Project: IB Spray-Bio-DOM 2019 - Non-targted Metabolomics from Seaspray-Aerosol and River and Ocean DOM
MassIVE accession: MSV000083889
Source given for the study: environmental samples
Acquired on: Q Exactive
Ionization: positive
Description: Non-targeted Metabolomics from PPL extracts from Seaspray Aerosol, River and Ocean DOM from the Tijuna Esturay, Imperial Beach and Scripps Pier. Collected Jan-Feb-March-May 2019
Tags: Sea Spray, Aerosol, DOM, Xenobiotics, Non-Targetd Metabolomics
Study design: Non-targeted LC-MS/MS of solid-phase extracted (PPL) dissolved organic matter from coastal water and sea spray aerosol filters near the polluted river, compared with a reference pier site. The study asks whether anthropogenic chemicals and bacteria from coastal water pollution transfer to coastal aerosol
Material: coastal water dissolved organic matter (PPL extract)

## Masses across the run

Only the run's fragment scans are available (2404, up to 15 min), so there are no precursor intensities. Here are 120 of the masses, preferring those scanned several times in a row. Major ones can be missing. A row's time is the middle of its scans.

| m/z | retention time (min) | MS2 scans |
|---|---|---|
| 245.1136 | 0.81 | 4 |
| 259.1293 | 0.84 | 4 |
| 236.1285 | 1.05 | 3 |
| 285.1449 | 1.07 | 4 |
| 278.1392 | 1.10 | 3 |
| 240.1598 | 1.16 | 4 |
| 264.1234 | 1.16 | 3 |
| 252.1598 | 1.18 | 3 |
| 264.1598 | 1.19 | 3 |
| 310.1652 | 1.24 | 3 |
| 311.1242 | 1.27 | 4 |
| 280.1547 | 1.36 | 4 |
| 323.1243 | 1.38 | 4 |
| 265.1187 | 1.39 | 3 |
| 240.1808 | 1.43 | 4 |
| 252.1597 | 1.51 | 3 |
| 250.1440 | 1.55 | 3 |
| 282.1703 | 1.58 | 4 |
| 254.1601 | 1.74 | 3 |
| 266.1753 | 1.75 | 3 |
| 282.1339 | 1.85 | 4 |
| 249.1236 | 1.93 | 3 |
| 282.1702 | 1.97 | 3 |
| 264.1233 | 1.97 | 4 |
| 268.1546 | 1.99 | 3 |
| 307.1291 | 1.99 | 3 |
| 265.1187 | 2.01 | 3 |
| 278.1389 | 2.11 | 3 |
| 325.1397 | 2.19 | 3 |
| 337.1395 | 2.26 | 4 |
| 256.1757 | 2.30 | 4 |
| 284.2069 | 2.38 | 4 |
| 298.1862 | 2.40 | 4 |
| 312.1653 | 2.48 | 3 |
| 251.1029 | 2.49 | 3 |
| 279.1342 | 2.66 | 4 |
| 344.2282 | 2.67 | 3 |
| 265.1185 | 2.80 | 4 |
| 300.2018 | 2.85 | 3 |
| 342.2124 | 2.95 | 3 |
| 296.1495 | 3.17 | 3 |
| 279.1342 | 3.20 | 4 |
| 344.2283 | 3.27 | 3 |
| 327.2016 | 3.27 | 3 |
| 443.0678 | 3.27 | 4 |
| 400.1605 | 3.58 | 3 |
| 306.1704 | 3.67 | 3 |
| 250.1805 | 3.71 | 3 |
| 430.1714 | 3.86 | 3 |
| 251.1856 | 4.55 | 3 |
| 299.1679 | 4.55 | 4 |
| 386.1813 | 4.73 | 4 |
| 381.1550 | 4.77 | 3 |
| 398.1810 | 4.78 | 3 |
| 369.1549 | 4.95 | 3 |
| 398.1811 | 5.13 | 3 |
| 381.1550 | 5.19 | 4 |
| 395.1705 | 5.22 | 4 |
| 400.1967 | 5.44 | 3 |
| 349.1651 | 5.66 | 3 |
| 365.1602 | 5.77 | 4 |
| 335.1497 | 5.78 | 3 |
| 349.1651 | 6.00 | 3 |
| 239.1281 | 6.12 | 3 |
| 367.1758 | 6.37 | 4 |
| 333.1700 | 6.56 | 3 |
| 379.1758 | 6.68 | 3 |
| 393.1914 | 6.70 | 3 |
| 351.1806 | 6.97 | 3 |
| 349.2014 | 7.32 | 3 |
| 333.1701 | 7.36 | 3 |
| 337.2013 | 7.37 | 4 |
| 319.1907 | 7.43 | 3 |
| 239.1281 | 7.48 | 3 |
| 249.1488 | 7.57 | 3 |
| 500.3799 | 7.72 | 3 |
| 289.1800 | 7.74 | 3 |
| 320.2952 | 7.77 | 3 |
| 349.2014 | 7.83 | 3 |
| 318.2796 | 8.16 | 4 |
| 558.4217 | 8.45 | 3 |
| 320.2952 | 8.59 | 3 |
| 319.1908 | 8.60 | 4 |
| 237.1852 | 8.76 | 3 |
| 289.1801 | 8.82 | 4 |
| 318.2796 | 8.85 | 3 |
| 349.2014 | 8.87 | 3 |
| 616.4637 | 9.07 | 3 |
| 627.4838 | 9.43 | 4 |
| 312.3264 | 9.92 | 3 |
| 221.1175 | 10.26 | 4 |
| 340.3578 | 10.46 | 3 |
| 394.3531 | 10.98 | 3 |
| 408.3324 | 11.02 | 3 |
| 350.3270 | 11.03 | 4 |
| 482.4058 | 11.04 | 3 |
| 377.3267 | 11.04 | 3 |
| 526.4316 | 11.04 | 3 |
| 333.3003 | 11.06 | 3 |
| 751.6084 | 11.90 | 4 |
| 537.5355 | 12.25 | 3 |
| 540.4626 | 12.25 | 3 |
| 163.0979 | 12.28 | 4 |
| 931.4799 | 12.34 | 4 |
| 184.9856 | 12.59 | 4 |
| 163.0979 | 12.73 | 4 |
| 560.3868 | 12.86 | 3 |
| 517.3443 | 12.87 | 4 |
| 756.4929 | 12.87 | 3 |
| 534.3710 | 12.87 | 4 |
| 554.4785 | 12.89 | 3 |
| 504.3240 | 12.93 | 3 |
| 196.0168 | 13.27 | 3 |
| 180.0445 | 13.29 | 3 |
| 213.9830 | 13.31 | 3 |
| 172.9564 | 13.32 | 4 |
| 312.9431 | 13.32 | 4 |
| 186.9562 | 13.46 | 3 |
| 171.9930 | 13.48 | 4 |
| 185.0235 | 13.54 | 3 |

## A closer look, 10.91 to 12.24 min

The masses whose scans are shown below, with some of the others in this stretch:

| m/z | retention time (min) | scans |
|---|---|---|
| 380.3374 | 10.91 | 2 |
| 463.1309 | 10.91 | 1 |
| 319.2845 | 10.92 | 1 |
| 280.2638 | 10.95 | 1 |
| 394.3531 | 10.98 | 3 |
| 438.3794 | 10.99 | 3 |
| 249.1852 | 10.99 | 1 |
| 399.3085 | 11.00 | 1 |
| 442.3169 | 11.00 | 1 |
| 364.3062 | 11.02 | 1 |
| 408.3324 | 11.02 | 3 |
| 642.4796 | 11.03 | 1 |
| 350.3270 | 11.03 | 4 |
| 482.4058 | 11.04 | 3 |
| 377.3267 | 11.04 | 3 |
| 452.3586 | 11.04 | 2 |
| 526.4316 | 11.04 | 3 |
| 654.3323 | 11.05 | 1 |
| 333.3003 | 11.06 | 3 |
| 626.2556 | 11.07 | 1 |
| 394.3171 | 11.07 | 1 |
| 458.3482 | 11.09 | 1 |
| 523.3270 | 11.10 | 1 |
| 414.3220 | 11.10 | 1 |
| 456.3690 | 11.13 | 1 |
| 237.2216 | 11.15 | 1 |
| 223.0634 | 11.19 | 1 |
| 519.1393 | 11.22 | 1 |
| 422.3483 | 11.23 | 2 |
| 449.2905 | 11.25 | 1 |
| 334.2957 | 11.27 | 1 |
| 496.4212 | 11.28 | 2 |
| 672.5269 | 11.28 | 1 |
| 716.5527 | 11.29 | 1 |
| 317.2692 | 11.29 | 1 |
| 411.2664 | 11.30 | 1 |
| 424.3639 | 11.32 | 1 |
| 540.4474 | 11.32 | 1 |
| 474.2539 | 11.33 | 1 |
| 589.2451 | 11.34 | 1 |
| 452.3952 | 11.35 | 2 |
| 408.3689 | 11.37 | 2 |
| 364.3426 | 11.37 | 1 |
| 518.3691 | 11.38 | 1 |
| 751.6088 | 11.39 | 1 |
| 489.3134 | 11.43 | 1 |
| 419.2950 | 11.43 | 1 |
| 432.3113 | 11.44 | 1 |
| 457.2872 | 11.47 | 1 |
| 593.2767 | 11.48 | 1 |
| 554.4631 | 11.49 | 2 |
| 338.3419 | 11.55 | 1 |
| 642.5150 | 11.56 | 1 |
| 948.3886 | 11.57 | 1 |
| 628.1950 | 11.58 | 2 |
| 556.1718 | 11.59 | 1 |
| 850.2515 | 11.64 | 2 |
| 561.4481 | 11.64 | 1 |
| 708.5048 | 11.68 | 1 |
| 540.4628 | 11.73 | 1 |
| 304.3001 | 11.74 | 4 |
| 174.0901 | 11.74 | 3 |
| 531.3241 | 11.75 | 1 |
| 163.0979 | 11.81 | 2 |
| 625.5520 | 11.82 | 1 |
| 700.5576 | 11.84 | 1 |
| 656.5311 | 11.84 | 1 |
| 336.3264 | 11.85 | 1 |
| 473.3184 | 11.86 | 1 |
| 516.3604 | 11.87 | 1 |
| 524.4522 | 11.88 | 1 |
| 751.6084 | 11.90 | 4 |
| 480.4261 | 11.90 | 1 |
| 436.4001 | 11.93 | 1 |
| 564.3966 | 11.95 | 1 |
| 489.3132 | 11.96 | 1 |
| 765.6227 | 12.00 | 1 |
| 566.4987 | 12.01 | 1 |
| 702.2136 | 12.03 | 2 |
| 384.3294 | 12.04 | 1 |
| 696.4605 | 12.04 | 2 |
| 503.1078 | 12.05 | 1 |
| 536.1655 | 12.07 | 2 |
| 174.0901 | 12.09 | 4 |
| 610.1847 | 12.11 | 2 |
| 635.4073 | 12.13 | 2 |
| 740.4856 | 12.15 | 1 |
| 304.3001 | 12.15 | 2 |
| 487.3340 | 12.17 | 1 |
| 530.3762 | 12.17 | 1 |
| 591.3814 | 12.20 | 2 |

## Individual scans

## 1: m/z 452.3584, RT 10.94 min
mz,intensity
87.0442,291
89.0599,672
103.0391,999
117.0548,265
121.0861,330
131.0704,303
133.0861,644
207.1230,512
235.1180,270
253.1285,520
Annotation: Ion C23H50NO7+, likely [M+NH4]+ of C23H46O7; structure open. (p = 0.95). Likely class: Carboxylic acids and derivatives.
Annotated peaks: 87.0442 C4H7O2+; 89.0599 C4H9O2+; 103.0391 C4H7O3+; 117.0548 C5H9O3+; 121.0861 C5H13O3+; 131.0704 C6H11O3+; 133.0861 C6H13O3+; 207.1230 C9H19O5+; 235.1180 C10H19O6+; 253.1285 C10H21O7+

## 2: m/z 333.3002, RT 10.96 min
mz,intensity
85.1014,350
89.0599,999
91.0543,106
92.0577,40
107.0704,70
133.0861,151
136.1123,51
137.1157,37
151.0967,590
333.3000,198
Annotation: Tentatively 2-[2-(2-tridecoxyethoxy)ethoxy]ethanol, CCCCCCCCCCCCCOCCOCCOCCO or a related isomer (C19H40O4, [M+H]+). (p = 0.62).
Annotated peaks: 85.1014 C6H13+; 91.0543 C7H7+; 107.0704 C4H11O3+; 151.0967 C6H15O4+; 333.3000 C19H41O4+ (precursor)

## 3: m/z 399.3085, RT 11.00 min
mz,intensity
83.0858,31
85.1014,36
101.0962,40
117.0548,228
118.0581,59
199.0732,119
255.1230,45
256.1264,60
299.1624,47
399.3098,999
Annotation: Ion C21H44NaO5+, likely [M+Na]+ of C21H44O5; structure open. This ion alone may not settle the call. (p = 0.91).
Annotated peaks: 83.0858 C6H11+; 85.1014 C6H13+; 101.0962 C6H13O+; 117.0548 C5H9O3+; 399.3098 C21H44NaO5+ (precursor)

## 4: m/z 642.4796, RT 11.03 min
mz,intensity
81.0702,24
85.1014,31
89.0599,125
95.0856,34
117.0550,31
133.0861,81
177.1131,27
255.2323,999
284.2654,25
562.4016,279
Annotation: Ion C32H68NO11+, likely [M+NH4]+ of C32H64O11; structure open. (p = 0.98).
Annotated peaks: 89.0599 C4H9O2+; 133.0861 C6H13O3+; 255.2323 C16H31O2+
Chance of each structure for C32H64O11 [M+NH4]+: CCCCCCCCCCCCCC(=O)OCCOCCOCCOCCOCCOCCOCCOCCOCCO 43%; other 57%

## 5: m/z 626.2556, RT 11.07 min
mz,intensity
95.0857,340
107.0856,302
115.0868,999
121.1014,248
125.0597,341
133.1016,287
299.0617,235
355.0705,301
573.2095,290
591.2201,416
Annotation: Likely siloxane background ion. This scan alone may not settle the call. (p = 0.93)

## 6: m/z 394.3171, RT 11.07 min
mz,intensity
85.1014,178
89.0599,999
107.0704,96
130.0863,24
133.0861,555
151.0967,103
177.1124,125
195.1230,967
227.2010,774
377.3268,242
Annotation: Ion C20H44NO6+, likely [M+NH4]+ of C20H40O6; structure open. (p = 0.98).
Annotated peaks: 85.1014 C6H13+; 89.0599 C4H9O2+; 107.0704 C4H11O3+; 133.0861 C6H13O3+; 151.0967 C6H15O4+; 177.1124 C8H17O4+; 195.1230 C8H19O5+
Chance of each structure for C20H40O6 [M+NH4]+: 2-[2-[2-(2-hydroxyethoxy)ethoxy]ethoxy]ethyl dodecanoate, CCCCCCCCCCCC(=O)OCCOCCOCCOCCO 34%; other 66%

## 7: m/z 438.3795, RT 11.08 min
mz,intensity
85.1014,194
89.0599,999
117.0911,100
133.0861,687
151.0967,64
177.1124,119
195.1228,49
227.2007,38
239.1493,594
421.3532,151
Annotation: Ion C23H52NO6+, likely [M+NH4]+ of C23H48O6; structure open. (p = 0.98).
Annotated peaks: 85.1014 C6H13+; 117.0911 C6H13O2+; 151.0967 C6H15O4+; 195.1228 C8H19O5+; 239.1493 C10H23O6+; 421.3532 C23H49O6+ (loss of NH3)

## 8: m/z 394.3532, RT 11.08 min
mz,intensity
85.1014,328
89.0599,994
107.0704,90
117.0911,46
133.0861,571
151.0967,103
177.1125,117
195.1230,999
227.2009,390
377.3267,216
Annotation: Elutes with scan 3, and together they fit one molecule, C21H44O5, as [M+Na]+ there and [M+NH4]+ here. So this ion is probably C21H48NO5+.
Annotated peaks: 85.1014 C6H13+; 107.0704 C4H11O3+; 117.0911 C6H13O2+; 151.0967 C6H15O4+; 195.1230 C8H19O5+; 377.3267 C21H45O5+ (loss of NH3)
Chance of each structure for C21H44O5 [M+NH4]+: 2-[2-[2-(2-tridecoxyethoxy)ethoxy]ethoxy]ethanol, CCCCCCCCCCCCCOCCOCCOCCOCCO 13%; 2-[2-[2-(2-tridecan-7-yloxyethoxy)ethoxy]ethoxy]ethanol, CCCCCCC(CCCCCC)OCCOCCOCCOCCO 6%; CCCCCCCCCCCC(C)OCCOCCOCCOCCO (in silico) 4%; other 77%

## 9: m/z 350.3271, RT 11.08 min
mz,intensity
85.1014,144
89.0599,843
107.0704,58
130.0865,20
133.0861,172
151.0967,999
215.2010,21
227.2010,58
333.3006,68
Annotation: Appears at about the same time as scan 2, and together they fit one molecule, C19H40O4, as [M+H]+ there and [M+NH4]+ here. So this ion is probably C19H44NO4+.
Annotated peaks: 85.1014 C6H13+; 107.0704 C4H11O3+; 151.0967 C6H15O4+; 333.3006 C19H41O4+ (loss of NH3)
Chance of each structure for C19H40O4 [M+NH4]+: 2-[2-(2-tridecoxyethoxy)ethoxy]ethanol, CCCCCCCCCCCCCOCCOCCOCCO 50%; 2-[2-(2-tridecan-2-yloxyethoxy)ethoxy]ethanol, CCCCCCCCCCCC(C)OCCOCCOCCO 9%; other 41%

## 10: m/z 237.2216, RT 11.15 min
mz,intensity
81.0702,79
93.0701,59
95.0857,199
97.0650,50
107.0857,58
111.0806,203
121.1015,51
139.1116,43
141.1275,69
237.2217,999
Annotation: Ion formula C16H29O+; adduct and structure open. (p = 1.00).
Annotated peaks: 81.0702 C6H9+; 93.0701 C7H9+; 95.0857 C7H11+; 97.0650 C6H9O+; 107.0857 C8H11+; 111.0806 C7H11O+; 121.1015 C9H13+; 139.1116 C9H15O+ (loss of C7H14); 141.1275 C9H17O+ (loss of C7H12); 237.2217 C16H29O+ (precursor)

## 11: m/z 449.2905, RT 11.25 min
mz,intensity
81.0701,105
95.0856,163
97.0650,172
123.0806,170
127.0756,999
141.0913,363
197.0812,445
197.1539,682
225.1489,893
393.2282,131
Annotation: Ion formula C26H41O6+; adduct and structure open. (p = 0.91).
Annotated peaks: 81.0701 C6H9+; 95.0856 C7H11+; 97.0650 C6H9O+; 123.0806 C8H11O+; 127.0756 C7H11O2+; 141.0913 C8H13O2+; 197.0812 C10H13O4+; 197.1539 C12H21O2+; 225.1489 C13H21O3+; 393.2282 C22H33O6+ (loss of C4H8)

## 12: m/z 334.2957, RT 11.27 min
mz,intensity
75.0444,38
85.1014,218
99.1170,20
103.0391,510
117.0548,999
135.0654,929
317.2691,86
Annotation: Ion C18H40NO4+, likely [M+NH4]+ of C18H36O4; structure open. (p = 0.96).
Annotated peaks: 85.1014 C6H13+; 103.0391 C4H7O3+; 117.0548 C5H9O3+; 135.0654 C5H11O4+; 317.2691 C18H37O4+ (loss of NH3)
Chance of each structure for C18H36O4 [M+NH4]+: methyl 2-(2-tridecoxyethoxy)acetate, CCCCCCCCCCCCCOCCOCC(=O)OC 42%; other 58%

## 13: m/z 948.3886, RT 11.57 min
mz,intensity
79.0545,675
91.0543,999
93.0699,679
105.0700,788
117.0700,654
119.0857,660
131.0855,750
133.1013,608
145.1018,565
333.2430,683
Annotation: Fragments with one fitting formula: 145.1018 C11H13+, 133.1013 C10H13+, 131.0855 C10H11+, 119.0857 C9H11+, 117.0700 C9H9+, 105.0700 C8H9+, 93.0699 C7H9+, 91.0543 C7H7+, 79.0545 C6H7+. Formula: undetermined. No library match.

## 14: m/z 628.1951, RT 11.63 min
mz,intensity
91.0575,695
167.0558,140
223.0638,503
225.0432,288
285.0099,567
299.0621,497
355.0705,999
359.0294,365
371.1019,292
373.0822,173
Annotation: Likely siloxane background ion. (p = 0.95)

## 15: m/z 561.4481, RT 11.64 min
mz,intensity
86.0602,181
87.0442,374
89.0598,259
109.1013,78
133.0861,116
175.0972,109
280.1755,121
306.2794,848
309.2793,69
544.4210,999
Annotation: Best ion formula, uncertain: C30H61N2O7+. (p = 0.57).
Annotated peaks: 86.0602 C4H8NO+; 87.0442 C4H7O2+; 109.1013 C8H13+; 175.0972 C8H15O4+; 280.1755 C12H26NO6+; 306.2794 C20H36NO+; 309.2793 C20H37O2+; 544.4210 C30H58NO7+ (loss of NH3)

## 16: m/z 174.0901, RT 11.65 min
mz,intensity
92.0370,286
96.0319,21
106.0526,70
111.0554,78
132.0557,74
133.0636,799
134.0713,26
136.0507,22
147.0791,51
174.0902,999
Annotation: Fragments with one fitting formula: 132.0557 C7H6N3+. Formula: undetermined. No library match.

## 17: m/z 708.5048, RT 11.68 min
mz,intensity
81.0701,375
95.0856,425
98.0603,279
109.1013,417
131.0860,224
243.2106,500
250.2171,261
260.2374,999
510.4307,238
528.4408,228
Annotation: Ion C40H70NO9+, likely [M+H]+ of C40H69NO9; structure open. (p = 0.85).
Annotated peaks: 81.0701 C6H9+; 95.0856 C7H11+; 98.0603 C5H8NO+; 109.1013 C8H13+; 131.0860 C10H11+; 243.2106 C18H27+; 250.2171 C16H28NO+; 260.2374 C18H30N+; 510.4307 C34H56NO2+; 528.4408 C34H58NO3+

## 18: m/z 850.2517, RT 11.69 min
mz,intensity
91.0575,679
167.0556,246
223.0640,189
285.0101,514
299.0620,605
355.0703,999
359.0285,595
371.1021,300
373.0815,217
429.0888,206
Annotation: Likely siloxane background ion. (p = 0.95)

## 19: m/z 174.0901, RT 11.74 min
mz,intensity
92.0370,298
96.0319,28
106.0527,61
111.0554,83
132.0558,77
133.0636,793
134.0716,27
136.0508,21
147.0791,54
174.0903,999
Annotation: Fragments with one fitting formula: 132.0558 C7H6N3+. Formula: undetermined. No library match.

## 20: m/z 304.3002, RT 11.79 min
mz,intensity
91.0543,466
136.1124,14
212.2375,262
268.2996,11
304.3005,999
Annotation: Ion C21H38N+, likely [M]+ of C21H38N; structure open. (p = 0.87). Likely class: Benzene and substituted derivatives.
Annotated peaks: 91.0543 C7H7+; 212.2375 C14H30N+ (loss of C7H8); 304.3005 C21H38N+ (precursor)

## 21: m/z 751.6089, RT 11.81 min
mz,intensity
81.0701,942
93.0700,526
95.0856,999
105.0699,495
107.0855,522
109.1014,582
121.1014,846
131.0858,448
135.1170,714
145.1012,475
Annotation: Candidate ion formulas, none certain: C45H83O8+, score 0.87. If right, neutral C45H82O8, [M+H]+. Assuming C45H83O8+: assigned product ions: 145.1012 C11H13+, 135.1170 C10H15+, 131.0858 C10H11+, 121.1014 C9H13+, 109.1014 C8H13+, 107.0855 C8H11+, 105.0699 C8H9+, 95.0856 C7H11+, 93.0700 C7H9+, 81.0701 C6H9+. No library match.

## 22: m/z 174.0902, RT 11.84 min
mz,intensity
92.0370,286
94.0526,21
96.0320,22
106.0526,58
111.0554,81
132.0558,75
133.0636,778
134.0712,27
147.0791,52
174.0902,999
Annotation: Fragments with one fitting formula: 132.0558 C7H6N3+. Formula: undetermined. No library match.

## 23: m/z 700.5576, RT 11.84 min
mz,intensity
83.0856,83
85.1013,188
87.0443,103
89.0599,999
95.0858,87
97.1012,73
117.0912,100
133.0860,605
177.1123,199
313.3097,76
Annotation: Ion C36H78NO11+, likely [M+NH4]+ of C36H74O11; structure open. (p = 0.95).
Annotated peaks: 83.0856 C6H11+; 85.1013 C6H13+; 87.0443 C4H7O2+; 89.0599 C4H9O2+; 95.0858 C7H11+; 97.1012 C7H13+; 117.0912 C6H13O2+; 133.0860 C6H13O3+; 177.1123 C8H17O4+; 313.3097 C20H41O2+
Chance of each structure for C36H74O11 [M+NH4]+: CCCCCCCCCCCCCCCCOCCOCCOCCOCCOCCOCCOCCOCCOCCOCCO 50%; other 50%

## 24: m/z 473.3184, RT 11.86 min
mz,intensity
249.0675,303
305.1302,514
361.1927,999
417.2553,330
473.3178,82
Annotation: Ion C29H46O3P+, likely [M+H]+ of C29H45O3P; structure open. (p = 0.93).
Annotated peaks: 249.0675 C13H14O3P+; 305.1302 C17H22O3P+; 361.1927 C21H30O3P+; 417.2553 C25H38O3P+ (loss of C4H8); 473.3178 C29H46O3P+ (precursor)
Chance of each structure for C29H45O3P [M+H]+: CC(C)(C)c1ccc(OP(C)(=O)Oc2ccc(C(C)(C)C)cc2C(C)(C)C)c(C(C)(C)C)c1 25%; bis(2,4-ditert-butylphenyl) methyl phosphite, COP(Oc1ccc(C(C)(C)C)cc1C(C)(C)C)Oc1ccc(C(C)(C)C)cc1C(C)(C)C 14%; Cc1cc(C(C)(C)C)c(OP(O)Oc2ccc(C(C)(C)C)cc2C(C)(C)C)c(C(C)(C)C)c1 11%; other 50%

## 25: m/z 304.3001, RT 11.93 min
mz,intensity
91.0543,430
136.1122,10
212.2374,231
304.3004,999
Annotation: Ion C21H38N+, likely [M]+ of C21H38N; structure open. (p = 0.87).
Annotated peaks: 91.0543 C7H7+; 212.2374 C14H30N+ (loss of C7H8); 304.3004 C21H38N+ (precursor)

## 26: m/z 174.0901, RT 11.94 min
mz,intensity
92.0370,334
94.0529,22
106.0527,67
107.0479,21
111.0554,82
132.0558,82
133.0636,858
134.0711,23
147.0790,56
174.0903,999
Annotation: Fragments with one fitting formula: 132.0558 C7H6N3+. Formula: undetermined. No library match.

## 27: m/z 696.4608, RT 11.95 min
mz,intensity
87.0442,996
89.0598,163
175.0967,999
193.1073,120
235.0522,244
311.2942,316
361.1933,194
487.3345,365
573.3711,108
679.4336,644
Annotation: Losses from the precursor: NH3 to 679.4336. Candidate ion formulas, none certain: C38H67NO8P+, score 0.88; C43H63NNaO5+, score 0.11. Assuming C38H67NO8P+: fragments: 679.4336 C38H64O8P+, 487.3345 C30H48O3P+, 361.1933 C21H30O3P+, 311.2942 C20H39O2+, 235.0522 C12H12O3P+, 193.1073 C8H17O5+, 175.0967 C8H15O4+, 87.0442 C4H7O2+. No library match.

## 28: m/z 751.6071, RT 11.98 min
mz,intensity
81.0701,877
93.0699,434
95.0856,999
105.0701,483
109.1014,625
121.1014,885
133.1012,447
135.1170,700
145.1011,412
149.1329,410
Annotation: Fragments with one fitting formula: 149.1329 C11H17+, 145.1011 C11H13+, 135.1170 C10H15+, 133.1012 C10H13+, 121.1014 C9H13+, 109.1014 C8H13+, 105.0701 C8H9+, 95.0856 C7H11+, 93.0699 C7H9+, 81.0701 C6H9+. Formula: undetermined. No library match.

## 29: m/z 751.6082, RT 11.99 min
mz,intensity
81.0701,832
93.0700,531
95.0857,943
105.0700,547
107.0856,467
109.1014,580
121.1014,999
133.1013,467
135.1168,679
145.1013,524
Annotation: Candidate ion formulas, none certain: C45H83O8+, score 0.85. If right, neutral C45H82O8, [M+H]+. Assuming C45H83O8+: assigned product ions: 145.1013 C11H13+, 135.1168 C10H15+, 133.1013 C10H13+, 121.1014 C9H13+, 109.1014 C8H13+, 107.0856 C8H11+, 105.0700 C8H9+, 95.0857 C7H11+, 93.0700 C7H9+, 81.0701 C6H9+. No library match.

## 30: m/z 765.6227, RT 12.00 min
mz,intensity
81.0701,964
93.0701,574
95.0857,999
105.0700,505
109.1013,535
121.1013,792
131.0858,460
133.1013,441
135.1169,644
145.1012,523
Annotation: Fragments with one fitting formula: 145.1012 C11H13+, 135.1169 C10H15+, 133.1013 C10H13+, 131.0858 C10H11+, 121.1013 C9H13+, 109.1013 C8H13+, 105.0700 C8H9+, 95.0857 C7H11+, 93.0701 C7H9+, 81.0701 C6H9+. Formula: undetermined. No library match.

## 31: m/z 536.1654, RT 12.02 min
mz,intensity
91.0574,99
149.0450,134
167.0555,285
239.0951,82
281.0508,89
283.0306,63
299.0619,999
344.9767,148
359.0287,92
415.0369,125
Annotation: Likely siloxane background ion. (p = 0.95)

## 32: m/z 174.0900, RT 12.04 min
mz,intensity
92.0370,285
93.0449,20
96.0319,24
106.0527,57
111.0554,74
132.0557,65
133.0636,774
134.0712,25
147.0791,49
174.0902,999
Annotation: Fragments with one fitting formula: 132.0557 C7H6N3+. Formula: undetermined. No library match.

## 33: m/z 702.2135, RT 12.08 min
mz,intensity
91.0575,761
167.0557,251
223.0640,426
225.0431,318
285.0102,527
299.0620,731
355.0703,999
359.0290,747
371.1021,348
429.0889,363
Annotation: Likely siloxane background ion. (p = 0.95)

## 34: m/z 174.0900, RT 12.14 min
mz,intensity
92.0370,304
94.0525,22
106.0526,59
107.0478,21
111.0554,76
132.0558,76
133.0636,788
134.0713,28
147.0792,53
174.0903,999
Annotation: Fragments with one fitting formula: 132.0558 C7H6N3+. Formula: undetermined. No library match.

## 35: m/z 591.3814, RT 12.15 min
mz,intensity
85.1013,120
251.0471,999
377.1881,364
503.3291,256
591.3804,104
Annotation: Best formula C34H55O6P as [M+H]+; not identified further.
Annotated peaks: 85.1013 C6H13+; 251.0471 C12H12O4P+; 377.1881 C21H30O4P+; 503.3291 C30H48O4P+ (loss of C4H8O2); 591.3804 C34H56O6P+ (precursor)

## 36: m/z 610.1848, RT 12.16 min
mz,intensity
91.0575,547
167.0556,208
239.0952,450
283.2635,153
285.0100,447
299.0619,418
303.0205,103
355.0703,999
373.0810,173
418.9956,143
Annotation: Likely siloxane background ion. (p = 0.95)

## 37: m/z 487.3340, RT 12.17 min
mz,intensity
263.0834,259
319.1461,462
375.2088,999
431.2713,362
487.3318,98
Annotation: Ion C30H48O3P+, likely [M+H]+ of C30H47O3P; structure open. (p = 0.98).
Annotated peaks: 263.0834 C14H16O3P+; 319.1461 C18H24O3P+; 375.2088 C22H32O3P+; 431.2713 C26H40O3P+ (loss of C4H8); 487.3318 C30H48O3P+ (precursor)
Chance of each structure for C30H47O3P [M+H]+: CCP(=O)(Oc1ccc(C(C)(C)C)cc1C(C)(C)C)Oc1ccc(C(C)(C)C)cc1C(C)(C)C (in silico) 8%; bis(2,4-ditert-butyl-6-methylphenyl) hydrogen phosphite, Cc1cc(C(C)(C)C)cc(C(C)(C)C)c1OP(O)Oc1c(C)cc(C(C)(C)C)cc1C(C)(C)C 6%; bis(2,4-ditert-butylphenyl) ethyl phosphite, CCOP(Oc1ccc(C(C)(C)C)cc1C(C)(C)C)Oc1ccc(C(C)(C)C)cc1C(C)(C)C 4%; bis(2,6-ditert-butyl-4-methylphenyl) hydrogen phosphite, Cc1cc(C(C)(C)C)c(OP(O)Oc2c(C(C)(C)C)cc(C)cc2C(C)(C)C)c(C(C)(C)C)c1 4%; other 78%

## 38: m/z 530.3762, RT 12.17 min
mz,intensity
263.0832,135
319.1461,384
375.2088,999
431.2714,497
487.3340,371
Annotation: Candidate ion formulas, none certain: C32H53NO3P+, score 0.27. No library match.

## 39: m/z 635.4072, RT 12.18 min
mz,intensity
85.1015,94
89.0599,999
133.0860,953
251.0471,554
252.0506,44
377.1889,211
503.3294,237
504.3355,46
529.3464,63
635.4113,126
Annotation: Fragments with one fitting formula: 133.0860 C6H13O3+, 89.0599 C4H9O2+, 85.1015 C6H13+. Formula: undetermined. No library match.

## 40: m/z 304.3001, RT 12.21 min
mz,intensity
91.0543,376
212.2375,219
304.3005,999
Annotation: Ion C21H38N+, likely [M]+ of C21H38N; structure open. (p = 0.86). Likely class: Benzene and substituted derivatives.
Annotated peaks: 91.0543 C7H7+; 212.2375 C14H30N+ (loss of C7H8); 304.3005 C21H38N+ (precursor)

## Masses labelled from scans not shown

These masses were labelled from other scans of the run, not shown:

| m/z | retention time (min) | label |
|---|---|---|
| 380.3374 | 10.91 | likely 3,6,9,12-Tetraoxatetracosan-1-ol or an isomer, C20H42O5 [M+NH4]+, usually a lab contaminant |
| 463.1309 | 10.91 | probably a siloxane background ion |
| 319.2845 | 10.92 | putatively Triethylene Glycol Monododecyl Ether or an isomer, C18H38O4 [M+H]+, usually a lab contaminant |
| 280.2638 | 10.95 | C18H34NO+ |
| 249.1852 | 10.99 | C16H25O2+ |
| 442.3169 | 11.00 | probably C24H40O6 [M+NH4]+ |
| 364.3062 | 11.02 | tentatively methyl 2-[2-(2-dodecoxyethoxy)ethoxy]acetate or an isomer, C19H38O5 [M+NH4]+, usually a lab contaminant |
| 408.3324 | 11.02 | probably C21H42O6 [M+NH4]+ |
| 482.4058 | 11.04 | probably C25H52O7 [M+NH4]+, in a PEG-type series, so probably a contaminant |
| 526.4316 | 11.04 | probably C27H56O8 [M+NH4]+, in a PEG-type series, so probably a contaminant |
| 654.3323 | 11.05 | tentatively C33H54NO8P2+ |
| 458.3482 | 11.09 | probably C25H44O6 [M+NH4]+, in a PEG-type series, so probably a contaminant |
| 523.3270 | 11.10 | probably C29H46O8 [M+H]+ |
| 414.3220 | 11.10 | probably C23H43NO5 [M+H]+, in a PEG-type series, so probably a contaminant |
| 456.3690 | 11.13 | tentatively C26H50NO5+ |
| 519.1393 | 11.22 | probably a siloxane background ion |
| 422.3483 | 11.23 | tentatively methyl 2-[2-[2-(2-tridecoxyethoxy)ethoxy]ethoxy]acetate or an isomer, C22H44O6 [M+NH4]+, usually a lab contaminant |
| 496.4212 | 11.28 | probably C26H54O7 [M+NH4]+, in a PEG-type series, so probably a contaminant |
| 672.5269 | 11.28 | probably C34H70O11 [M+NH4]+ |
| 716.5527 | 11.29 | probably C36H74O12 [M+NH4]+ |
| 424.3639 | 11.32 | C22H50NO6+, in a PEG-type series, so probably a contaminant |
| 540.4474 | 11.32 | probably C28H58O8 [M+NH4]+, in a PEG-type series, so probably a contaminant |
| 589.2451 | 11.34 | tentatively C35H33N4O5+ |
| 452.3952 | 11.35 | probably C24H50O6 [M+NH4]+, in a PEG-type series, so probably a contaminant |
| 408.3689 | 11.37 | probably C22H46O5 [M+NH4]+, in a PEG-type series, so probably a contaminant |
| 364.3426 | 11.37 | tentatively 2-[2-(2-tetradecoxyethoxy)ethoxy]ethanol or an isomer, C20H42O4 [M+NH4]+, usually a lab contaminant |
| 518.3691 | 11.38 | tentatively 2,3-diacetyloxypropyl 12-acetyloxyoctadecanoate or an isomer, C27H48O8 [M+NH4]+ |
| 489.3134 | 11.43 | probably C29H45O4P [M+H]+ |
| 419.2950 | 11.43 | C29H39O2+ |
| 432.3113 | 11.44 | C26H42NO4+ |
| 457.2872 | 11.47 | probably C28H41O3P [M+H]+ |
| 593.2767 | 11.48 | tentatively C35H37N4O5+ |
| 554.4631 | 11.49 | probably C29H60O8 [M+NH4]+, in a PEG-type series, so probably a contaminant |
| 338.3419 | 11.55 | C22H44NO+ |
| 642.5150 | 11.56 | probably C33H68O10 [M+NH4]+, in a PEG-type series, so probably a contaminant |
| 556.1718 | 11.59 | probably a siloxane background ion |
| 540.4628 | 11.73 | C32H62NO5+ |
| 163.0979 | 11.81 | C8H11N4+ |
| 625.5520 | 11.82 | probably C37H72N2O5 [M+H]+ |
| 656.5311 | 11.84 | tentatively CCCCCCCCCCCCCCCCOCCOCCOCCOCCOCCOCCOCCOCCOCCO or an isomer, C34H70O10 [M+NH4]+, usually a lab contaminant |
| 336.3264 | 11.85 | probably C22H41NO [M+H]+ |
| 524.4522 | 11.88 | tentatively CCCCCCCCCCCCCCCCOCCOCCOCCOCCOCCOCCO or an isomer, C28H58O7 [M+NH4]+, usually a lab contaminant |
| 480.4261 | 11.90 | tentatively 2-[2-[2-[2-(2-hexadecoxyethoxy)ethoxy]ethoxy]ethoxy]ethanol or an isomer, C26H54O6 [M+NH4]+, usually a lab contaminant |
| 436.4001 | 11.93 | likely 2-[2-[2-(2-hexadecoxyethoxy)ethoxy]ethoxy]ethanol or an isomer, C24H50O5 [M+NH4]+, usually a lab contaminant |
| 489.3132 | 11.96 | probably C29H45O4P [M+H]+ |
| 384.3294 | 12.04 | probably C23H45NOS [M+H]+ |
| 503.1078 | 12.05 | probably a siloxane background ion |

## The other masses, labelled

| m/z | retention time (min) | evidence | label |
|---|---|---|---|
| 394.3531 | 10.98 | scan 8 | probably C21H44O5 [M+NH4]+, in a PEG-type series, so probably a contaminant |
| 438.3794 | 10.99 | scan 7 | probably C23H48O6 [M+NH4]+, in a PEG-type series, so probably a contaminant |
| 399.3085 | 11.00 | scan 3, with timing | probably [M+Na]+ of the molecule that gives 394.3531 (C21H44O5), in a PEG-type series, so probably a contaminant |
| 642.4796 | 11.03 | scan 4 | probably C32H64O11 [M+NH4]+ |
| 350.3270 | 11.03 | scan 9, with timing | probably [M+NH4]+ of the molecule that gives 333.3003 (tentatively 2-[2-(2-tridecoxyethoxy)ethoxy]ethanol or an isomer), usually a lab contaminant |
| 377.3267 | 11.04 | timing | probably [M+H]+ of the molecule that gives 394.3531 (C21H44O5), in a PEG-type series, so probably a contaminant |
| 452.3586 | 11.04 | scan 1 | probably C23H46O7 [M+NH4]+ |
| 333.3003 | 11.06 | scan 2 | tentatively 2-[2-(2-tridecoxyethoxy)ethoxy]ethanol or an isomer, C19H40O4 [M+H]+, usually a lab contaminant |
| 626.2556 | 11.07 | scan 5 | probably a siloxane background ion |
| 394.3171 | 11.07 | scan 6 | probably C20H40O6 [M+NH4]+ |
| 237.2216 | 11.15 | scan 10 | C16H29O+ |
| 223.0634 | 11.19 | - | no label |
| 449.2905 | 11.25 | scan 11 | C26H41O6+ |
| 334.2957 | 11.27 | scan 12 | probably C18H36O4 [M+NH4]+ |
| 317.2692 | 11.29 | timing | probably [M+H]+ of the molecule that gives 334.2957 (C18H36O4) |
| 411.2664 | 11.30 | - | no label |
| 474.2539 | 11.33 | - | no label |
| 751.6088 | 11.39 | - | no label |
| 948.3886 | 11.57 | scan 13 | no label |
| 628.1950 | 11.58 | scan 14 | probably a siloxane background ion |
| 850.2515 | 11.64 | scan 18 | probably a siloxane background ion |
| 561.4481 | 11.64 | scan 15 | tentatively C30H61N2O7+ |
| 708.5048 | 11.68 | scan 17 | probably C40H69NO9 [M+H]+ |
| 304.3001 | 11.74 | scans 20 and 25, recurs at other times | probably C21H38N [M]+ (perhaps background, or a peak's tail) |
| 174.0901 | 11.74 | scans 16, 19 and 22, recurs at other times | no label (perhaps background, or a peak's tail) |
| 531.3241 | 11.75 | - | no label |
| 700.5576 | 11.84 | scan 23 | probably C36H74O11 [M+NH4]+ |
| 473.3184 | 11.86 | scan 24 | probably C29H45O3P [M+H]+ |
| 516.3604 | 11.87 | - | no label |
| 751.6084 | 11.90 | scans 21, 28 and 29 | no label |
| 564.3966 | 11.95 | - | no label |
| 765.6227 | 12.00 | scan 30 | no label |
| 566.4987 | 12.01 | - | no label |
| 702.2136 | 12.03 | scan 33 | probably a siloxane background ion |
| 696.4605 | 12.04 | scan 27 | no label |
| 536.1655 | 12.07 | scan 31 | probably a siloxane background ion |
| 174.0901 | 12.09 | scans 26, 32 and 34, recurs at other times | no label (perhaps background, or a peak's tail) |
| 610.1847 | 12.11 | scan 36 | probably a siloxane background ion |
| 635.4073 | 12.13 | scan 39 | no label |
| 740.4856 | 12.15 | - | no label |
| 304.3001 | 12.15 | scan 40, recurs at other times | probably C21H38N [M]+ (perhaps background, or a peak's tail) |
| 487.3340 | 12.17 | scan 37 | probably C30H47O3P [M+H]+ |
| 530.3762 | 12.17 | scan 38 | no label |
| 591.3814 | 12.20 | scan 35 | probably C34H55O6P [M+H]+ |

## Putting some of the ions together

- At 10.98 min, 3 masses probably come from one molecule, C21H44O5, in a PEG-type series, so probably a contaminant: 394.3531 [M+NH4]+, 377.3267 [M+H]+ and 399.3085 [M+Na]+.
- At 11.06 min, 2 masses probably come from one molecule, tentatively 2-[2-(2-tridecoxyethoxy)ethoxy]ethanol or an isomer (C19H40O4), usually a lab contaminant: 333.3003 [M+H]+ and 350.3270 [M+NH4]+.
- At 11.27 min, 2 masses probably come from one molecule, C18H36O4: 334.2957 [M+NH4]+ and 317.2692 [M+H]+.